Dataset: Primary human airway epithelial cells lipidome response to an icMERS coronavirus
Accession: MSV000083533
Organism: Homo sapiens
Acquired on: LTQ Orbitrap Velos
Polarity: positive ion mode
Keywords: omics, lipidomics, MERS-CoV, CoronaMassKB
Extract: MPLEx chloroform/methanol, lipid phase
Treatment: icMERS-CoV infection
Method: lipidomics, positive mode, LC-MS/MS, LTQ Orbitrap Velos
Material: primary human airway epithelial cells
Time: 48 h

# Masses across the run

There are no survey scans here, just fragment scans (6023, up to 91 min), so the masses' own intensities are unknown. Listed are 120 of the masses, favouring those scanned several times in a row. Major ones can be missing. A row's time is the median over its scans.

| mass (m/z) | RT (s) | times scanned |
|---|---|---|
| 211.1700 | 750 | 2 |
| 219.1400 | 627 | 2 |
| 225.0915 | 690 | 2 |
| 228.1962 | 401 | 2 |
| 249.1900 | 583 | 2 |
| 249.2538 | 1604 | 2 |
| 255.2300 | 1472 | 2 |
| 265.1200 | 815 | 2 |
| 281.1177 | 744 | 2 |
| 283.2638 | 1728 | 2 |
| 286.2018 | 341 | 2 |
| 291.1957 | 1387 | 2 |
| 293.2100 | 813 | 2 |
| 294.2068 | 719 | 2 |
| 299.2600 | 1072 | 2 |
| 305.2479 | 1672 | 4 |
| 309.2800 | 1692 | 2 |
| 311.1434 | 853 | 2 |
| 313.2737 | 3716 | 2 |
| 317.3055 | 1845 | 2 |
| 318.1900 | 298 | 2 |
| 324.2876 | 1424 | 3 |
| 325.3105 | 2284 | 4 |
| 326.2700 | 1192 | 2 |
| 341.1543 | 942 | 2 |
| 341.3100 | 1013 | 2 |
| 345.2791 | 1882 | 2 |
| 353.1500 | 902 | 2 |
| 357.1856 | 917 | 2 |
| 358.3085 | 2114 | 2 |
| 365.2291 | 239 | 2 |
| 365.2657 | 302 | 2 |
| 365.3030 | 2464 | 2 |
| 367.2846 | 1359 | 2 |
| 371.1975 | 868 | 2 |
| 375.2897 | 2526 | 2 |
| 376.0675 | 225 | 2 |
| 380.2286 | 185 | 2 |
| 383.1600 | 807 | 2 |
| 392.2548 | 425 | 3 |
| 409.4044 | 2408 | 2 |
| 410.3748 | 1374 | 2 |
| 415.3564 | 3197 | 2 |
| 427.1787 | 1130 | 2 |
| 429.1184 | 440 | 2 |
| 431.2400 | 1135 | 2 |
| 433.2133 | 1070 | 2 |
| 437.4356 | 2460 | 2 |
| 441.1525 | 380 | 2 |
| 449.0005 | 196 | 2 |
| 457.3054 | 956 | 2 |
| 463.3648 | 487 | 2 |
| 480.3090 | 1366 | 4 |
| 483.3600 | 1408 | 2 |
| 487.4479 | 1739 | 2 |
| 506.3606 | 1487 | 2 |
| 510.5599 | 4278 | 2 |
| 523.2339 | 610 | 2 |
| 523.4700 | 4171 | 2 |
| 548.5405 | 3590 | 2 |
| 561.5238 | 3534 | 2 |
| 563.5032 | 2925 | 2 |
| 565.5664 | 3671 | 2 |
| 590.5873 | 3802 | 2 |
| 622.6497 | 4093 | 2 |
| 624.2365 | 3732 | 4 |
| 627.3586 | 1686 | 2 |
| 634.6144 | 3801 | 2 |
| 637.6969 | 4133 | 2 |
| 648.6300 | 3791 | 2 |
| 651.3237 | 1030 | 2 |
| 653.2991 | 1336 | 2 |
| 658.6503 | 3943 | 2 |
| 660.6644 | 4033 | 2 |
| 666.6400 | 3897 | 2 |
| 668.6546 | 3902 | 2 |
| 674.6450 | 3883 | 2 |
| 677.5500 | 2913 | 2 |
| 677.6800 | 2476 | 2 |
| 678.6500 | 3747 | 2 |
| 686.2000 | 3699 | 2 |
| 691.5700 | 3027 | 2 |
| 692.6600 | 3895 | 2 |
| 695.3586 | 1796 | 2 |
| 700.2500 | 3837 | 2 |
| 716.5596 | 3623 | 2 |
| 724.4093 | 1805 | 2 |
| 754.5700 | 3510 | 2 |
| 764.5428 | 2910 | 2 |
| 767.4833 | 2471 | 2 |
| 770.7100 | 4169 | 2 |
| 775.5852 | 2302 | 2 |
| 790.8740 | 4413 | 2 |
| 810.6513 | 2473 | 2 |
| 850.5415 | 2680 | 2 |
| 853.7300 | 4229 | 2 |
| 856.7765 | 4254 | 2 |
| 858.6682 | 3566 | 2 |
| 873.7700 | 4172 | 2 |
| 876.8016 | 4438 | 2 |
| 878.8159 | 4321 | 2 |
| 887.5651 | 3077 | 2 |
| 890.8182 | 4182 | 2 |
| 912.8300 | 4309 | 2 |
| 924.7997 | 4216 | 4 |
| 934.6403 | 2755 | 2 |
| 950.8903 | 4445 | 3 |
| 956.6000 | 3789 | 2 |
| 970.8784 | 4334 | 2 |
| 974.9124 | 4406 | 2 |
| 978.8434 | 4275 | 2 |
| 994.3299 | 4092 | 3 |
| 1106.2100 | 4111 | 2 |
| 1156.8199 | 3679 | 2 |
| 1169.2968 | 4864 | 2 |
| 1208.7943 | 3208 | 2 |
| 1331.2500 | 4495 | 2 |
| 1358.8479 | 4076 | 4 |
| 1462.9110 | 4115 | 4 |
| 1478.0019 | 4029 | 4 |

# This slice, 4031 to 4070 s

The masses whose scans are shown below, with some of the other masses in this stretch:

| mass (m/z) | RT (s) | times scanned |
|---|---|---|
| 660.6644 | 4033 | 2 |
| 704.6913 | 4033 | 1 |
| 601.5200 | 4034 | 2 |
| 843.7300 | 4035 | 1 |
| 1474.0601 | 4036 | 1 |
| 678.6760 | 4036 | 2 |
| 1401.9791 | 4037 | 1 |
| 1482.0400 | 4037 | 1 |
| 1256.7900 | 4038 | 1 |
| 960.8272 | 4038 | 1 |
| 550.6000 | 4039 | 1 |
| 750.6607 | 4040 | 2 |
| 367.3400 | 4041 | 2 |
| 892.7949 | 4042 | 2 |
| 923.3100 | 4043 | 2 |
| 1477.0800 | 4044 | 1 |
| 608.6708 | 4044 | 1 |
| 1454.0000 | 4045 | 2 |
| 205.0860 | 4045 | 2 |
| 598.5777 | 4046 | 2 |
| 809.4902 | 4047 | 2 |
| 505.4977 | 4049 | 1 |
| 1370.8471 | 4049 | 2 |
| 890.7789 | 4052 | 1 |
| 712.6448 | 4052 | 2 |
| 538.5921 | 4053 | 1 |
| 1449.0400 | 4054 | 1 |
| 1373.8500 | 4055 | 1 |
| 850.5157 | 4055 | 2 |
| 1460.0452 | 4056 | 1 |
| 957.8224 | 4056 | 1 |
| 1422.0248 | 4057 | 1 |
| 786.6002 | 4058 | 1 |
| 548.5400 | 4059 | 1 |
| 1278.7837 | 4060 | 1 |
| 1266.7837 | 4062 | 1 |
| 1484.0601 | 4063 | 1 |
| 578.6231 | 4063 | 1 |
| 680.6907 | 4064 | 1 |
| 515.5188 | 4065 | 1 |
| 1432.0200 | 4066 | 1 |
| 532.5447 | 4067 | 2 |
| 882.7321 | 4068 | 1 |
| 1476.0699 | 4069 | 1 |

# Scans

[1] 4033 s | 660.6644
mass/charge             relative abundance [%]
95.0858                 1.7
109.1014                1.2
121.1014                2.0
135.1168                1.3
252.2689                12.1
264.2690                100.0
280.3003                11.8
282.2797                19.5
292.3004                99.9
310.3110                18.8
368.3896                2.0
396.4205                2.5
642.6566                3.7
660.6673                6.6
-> Ion formula C44H86NO2+; adduct and structure open. Likely class: Sphingolipids.
Peak formulas, by exact mass: m/z 252.2689 C17H34N+; m/z 264.2690 C18H34N+; m/z 280.3003 C19H38N+; m/z 282.2797 C18H36NO+; m/z 292.3004 C20H38N+; m/z 310.3110 C20H40NO+; m/z 660.6673 C44H86NO2+ precursor

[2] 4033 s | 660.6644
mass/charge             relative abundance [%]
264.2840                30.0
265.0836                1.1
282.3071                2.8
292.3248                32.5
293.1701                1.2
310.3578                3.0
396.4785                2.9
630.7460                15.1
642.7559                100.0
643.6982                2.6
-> Ion formula C44H86NO2+; adduct and structure open. This scan alone may not settle the call. Much of the strong signal is not assigned to this ion.

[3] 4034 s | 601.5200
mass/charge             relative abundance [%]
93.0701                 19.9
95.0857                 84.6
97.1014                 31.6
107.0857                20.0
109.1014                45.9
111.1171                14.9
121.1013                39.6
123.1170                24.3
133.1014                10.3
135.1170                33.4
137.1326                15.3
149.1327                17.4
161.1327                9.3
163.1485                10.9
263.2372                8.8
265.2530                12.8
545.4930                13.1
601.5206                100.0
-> C39H69O4+; most likely C39H70O5 as [M+H-H2O]+. No structure assigned.
Peak formulas, by exact mass: m/z 93.0701 C7H9+; m/z 95.0857 C7H11+; m/z 97.1014 C7H13+; m/z 107.0857 C8H11+; m/z 109.1014 C8H13+; m/z 111.1171 C8H15+; m/z 121.1013 C9H13+; m/z 123.1170 C9H15+; m/z 133.1014 C10H13+; m/z 135.1170 C10H15+; m/z 137.1326 C10H17+; m/z 149.1327 C11H17+; m/z 161.1327 C12H17+; m/z 163.1485 C12H19+; m/z 263.2372 C18H31O+; m/z 265.2530 C18H33O+; m/z 545.4930 C36H65O3+ (C3H4O lost); m/z 601.5206 C39H69O4+ precursor

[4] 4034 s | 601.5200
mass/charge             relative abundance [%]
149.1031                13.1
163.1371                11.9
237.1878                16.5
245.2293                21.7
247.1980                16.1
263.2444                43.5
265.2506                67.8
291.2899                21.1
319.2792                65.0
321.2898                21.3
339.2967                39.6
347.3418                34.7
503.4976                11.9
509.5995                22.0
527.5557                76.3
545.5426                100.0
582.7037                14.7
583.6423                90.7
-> Ion formula probably C39H69O4+.

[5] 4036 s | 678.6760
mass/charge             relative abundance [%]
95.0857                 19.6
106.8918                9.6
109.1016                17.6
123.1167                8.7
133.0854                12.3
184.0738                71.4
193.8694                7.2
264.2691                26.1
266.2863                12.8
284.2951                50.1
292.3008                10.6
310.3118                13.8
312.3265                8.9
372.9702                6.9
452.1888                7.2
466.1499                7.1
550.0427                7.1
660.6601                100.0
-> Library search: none. No formula scored well. Low-mass fragments fit 123.1167 C9H15+, 109.1016 C8H13+, 95.0857 C7H11+.

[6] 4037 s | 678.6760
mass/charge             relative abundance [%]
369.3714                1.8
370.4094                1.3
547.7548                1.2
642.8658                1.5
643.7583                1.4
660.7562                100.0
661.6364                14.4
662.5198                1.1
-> Ion formula probably C44H88NO3+. This scan alone may not settle the call. Much of the strong signal is not assigned to this ion.

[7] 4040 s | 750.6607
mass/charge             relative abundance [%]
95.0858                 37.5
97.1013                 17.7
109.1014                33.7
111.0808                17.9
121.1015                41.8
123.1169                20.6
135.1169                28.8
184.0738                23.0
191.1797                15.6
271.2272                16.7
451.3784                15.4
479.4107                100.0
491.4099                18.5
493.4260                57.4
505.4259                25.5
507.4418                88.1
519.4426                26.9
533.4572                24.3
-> Lipid: TG 43:2 (C46H84O6, [M+NH4]+).
Peak formulas, by exact mass: m/z 95.0858 C7H11+; m/z 97.1013 C7H13+; m/z 109.1014 C8H13+; m/z 111.0808 C7H11O+; m/z 121.1015 C9H13+; m/z 123.1169 C9H15+; m/z 135.1169 C10H15+; m/z 191.1797 C14H23+; m/z 271.2272 C16H31O3+; m/z 451.3784 C28H51O4+; m/z 479.4107 C30H55O4+; m/z 491.4099 C31H55O4+; m/z 493.4260 C31H57O4+; m/z 505.4259 C32H57O4+; m/z 507.4418 C32H59O4+; m/z 519.4426 C33H59O4+; m/z 533.4572 C34H61O4+

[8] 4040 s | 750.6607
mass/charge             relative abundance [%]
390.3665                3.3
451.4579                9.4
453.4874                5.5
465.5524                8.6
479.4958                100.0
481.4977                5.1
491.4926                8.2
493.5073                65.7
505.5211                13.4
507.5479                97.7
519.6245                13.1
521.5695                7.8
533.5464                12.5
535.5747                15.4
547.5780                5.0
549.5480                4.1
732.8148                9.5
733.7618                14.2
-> Ion formula C46H88NO6+; adduct and structure open. This scan alone may not settle the call.

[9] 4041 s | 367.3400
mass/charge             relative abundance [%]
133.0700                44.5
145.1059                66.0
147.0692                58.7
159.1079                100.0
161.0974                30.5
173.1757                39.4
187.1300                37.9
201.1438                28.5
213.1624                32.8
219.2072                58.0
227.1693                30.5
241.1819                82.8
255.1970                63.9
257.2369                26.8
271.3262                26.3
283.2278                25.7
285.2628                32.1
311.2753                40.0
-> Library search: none. No formula scored well. Low-mass fragments fit 173.1757 C8H21N4+.

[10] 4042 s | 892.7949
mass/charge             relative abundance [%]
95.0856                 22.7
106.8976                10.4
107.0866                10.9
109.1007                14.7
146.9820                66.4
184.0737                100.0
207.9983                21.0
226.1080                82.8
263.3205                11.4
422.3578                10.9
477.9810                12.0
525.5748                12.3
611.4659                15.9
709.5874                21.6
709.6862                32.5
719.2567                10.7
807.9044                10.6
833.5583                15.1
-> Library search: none. No formula scored well. Low-mass fragments fit 109.1007 C8H13+, 107.0866 C8H11+, 95.0856 C7H11+.

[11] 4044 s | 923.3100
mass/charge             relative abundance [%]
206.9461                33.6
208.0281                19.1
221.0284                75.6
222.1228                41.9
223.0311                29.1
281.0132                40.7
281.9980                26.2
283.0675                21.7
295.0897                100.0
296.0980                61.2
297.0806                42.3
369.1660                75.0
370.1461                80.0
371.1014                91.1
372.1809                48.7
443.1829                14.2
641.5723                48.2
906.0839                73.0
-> Likely siloxane background ion. This scan alone may not settle the call.

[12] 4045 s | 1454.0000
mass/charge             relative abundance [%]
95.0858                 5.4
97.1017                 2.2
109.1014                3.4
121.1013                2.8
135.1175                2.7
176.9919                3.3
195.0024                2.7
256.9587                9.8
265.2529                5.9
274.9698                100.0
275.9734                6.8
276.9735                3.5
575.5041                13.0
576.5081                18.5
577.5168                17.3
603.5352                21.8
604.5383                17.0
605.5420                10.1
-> Tentatively the lipid CL 70:4 (C79H146O17P2, [M+Na]+). The selected precursor is its M+2 isotope peak.

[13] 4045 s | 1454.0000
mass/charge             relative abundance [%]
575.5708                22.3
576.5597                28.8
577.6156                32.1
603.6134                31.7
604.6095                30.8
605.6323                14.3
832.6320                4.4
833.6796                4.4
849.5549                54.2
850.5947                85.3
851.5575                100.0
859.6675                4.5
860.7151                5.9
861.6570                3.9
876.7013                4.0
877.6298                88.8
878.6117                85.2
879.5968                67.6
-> Ion formula probably C79H146NaO17P2+. The selected precursor is its M+2 isotope peak.

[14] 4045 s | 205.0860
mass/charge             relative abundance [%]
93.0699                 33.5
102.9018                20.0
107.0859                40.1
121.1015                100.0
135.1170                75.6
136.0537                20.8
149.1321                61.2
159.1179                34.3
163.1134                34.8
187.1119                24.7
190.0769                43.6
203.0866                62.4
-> Ion formula probably C12H13O3+. The call may need more than this one scan.

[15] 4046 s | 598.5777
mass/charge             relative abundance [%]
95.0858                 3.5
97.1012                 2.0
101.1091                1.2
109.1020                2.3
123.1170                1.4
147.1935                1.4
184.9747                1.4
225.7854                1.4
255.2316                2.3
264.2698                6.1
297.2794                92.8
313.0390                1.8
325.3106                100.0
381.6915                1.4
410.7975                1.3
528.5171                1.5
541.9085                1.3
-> C37H76NO4+; most likely C37H72O4 as [M+NH4]+. No structure assigned. Likely class: Fatty Acyls.
Chance of each structure for C37H72O4 [M+NH4]+: 2-hexadecanoyloxypropyl octadecanoate, CCCCCCCCCCCCCCCCCC(=O)OCC(C)OC(=O)CCCCCCCCCCCCCCC 23%; 1-hexadecanoyloxypropan-2-yl octadecanoate, CCCCCCCCCCCCCCCCCC(=O)OC(C)COC(=O)CCCCCCCCCCCCCCC 17%; 3-hexadecanoyloxypropyl octadecanoate, CCCCCCCCCCCCCCCCCC(=O)OCCCOC(=O)CCCCCCCCCCCCCCC 3%; other 57%
Peak formulas, by exact mass: m/z 264.2698 C18H34N+; m/z 297.2794 C19H37O2+; m/z 325.3106 C21H41O2+

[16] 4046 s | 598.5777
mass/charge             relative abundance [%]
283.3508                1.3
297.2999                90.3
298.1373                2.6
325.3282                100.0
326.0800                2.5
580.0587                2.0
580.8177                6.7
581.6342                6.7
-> Ion formula probably C37H76NO4+.

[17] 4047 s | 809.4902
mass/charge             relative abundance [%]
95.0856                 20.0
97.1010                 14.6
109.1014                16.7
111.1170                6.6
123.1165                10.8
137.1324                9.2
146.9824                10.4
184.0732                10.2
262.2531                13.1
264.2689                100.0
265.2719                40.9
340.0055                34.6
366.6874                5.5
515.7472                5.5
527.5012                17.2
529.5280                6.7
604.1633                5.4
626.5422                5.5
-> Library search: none. No formula scored well. Low-mass fragments fit 137.1324 C10H17+, 123.1165 C9H15+, 111.1170 C8H15+, 109.1014 C8H13+, 97.1010 C7H13+, 95.0856 C7H11+.

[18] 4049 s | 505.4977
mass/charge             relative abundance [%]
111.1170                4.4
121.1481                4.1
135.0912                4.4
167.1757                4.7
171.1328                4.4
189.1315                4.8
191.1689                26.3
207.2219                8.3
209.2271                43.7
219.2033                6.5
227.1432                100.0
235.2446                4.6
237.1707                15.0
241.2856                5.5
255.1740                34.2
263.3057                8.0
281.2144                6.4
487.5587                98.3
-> Ion formula probably C34H65O2+.

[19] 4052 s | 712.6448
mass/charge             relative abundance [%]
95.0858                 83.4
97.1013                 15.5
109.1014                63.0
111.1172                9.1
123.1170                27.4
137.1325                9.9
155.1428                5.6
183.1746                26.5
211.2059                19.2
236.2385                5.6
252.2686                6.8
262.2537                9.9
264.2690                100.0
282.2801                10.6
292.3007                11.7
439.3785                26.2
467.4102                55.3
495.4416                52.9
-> Ion formula C43H86NO6+; adduct and structure open. Likely class: Glycerolipids.
Peak formulas, by exact mass: m/z 95.0858 C7H11+; m/z 97.1013 C7H13+; m/z 109.1014 C8H13+; m/z 111.1172 C8H15+; m/z 123.1170 C9H15+; m/z 137.1325 C10H17+; m/z 155.1428 C10H19O+; m/z 183.1746 C12H23O+; m/z 211.2059 C14H27O+; m/z 236.2385 C16H30N+; m/z 252.2686 C17H34N+; m/z 262.2537 C18H32N+; m/z 264.2690 C18H34N+; m/z 282.2801 C18H36NO+; m/z 292.3007 C20H38N+; m/z 439.3785 C27H51O4+; m/z 467.4102 C29H55O4+; m/z 495.4416 C31H59O4+

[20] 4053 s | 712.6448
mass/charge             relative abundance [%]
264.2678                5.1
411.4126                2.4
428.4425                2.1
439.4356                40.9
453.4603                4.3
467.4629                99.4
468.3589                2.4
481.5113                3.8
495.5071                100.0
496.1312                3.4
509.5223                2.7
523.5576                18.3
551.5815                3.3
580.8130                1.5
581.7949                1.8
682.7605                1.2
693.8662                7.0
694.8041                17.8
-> Ion formula C43H86NO6+; adduct and structure open. This scan alone may not settle the call.

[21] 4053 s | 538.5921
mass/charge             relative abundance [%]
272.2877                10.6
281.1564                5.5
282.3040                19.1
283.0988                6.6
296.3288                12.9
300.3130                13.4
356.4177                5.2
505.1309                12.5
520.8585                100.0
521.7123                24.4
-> Ion formula probably C36H76NO+.

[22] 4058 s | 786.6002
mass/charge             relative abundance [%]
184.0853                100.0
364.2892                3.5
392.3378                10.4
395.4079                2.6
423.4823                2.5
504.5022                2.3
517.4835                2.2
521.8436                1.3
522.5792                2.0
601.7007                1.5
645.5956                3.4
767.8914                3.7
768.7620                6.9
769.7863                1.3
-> Ion formula probably C44H85NO8P+. Likely class: Glycerophospholipids.
Peak formulas, by exact mass: m/z 392.3378 C21H46NO5+

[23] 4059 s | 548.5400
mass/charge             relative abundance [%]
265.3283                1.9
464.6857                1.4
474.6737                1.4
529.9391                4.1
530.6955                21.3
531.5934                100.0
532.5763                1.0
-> Likely inorganic or metal-containing ion.

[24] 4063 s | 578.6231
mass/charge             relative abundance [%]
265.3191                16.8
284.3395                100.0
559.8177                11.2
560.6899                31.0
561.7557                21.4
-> Ion formula probably C39H80NO+. This scan alone may not settle the call.

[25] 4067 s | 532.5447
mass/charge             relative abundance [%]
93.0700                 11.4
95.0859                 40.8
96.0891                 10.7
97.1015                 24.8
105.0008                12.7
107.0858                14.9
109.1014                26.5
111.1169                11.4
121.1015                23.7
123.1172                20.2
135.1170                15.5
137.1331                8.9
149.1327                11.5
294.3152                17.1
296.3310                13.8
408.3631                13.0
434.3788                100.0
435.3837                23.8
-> Ion formula probably C36H70NO+.
Chance of each structure for C36H69NO [M+H]+: N-[(E)-octadec-9-enyl]octadec-9-enamide, CCCCCCCCC=CCCCCCCCCNC(=O)CCCCCCCC=CCCCCCCCC 11%; other 89%
Peak formulas, by exact mass: m/z 93.0700 C7H9+; m/z 95.0859 C7H11+; m/z 97.1015 C7H13+; m/z 107.0858 C8H11+; m/z 109.1014 C8H13+; m/z 111.1169 C8H15+; m/z 121.1015 C9H13+; m/z 123.1172 C9H15+; m/z 135.1170 C10H15+; m/z 137.1331 C10H17+; m/z 149.1327 C11H17+; m/z 294.3152 C20H40N+; m/z 296.3310 C20H42N+

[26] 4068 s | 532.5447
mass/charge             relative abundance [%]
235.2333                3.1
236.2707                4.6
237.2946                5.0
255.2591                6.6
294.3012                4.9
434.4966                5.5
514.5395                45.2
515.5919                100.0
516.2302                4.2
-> Ion formula probably C36H70NO+. Another ion of the same compound would help confirm this.

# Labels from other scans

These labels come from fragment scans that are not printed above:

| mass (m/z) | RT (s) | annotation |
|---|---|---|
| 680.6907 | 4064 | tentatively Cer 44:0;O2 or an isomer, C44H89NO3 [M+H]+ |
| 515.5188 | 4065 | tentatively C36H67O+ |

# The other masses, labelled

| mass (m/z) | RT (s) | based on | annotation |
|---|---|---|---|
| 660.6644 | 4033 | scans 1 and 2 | C44H86NO2+ |
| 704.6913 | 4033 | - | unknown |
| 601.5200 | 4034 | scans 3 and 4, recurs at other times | probably C39H70O5 [M+H-H2O]+ (perhaps background, or a peak's tail) |
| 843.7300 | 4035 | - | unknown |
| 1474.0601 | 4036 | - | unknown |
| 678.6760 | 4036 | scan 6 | tentatively C44H88NO3+ (the spectrum may be mixed) |
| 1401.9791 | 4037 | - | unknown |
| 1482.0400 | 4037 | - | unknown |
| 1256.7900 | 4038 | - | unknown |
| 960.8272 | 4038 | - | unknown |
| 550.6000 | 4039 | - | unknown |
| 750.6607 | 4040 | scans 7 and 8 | TG 43:2, C46H84O6 [M+NH4]+ |
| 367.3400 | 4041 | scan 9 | unknown |
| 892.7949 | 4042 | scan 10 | unknown |
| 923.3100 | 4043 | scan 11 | probably a siloxane background ion |
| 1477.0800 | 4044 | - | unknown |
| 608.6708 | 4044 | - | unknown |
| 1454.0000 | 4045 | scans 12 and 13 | perhaps an isotope peak of C79H146NaO17P2+ |
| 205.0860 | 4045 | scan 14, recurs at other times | tentatively C12H13O3+ (perhaps background, or a peak's tail) |
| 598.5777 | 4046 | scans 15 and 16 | probably C37H72O4 [M+NH4]+ |
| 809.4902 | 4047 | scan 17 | unknown |
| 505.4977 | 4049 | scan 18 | tentatively C34H65O2+ |
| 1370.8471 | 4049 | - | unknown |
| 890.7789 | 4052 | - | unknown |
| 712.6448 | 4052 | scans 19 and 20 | C43H86NO6+ |
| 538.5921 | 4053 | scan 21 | tentatively C36H76NO+ |
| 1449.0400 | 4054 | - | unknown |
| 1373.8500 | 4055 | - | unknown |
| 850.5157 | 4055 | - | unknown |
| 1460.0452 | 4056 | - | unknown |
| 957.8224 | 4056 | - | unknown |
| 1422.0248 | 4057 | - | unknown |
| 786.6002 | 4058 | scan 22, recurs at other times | tentatively C44H85NO8P+ (perhaps background, or a peak's tail) |
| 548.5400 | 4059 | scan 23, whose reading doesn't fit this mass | unknown |
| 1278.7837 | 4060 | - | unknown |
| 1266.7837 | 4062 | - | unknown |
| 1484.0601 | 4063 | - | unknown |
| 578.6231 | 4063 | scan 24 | tentatively C39H80NO+ |
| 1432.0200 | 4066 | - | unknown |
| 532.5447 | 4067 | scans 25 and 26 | tentatively C36H70NO+ |
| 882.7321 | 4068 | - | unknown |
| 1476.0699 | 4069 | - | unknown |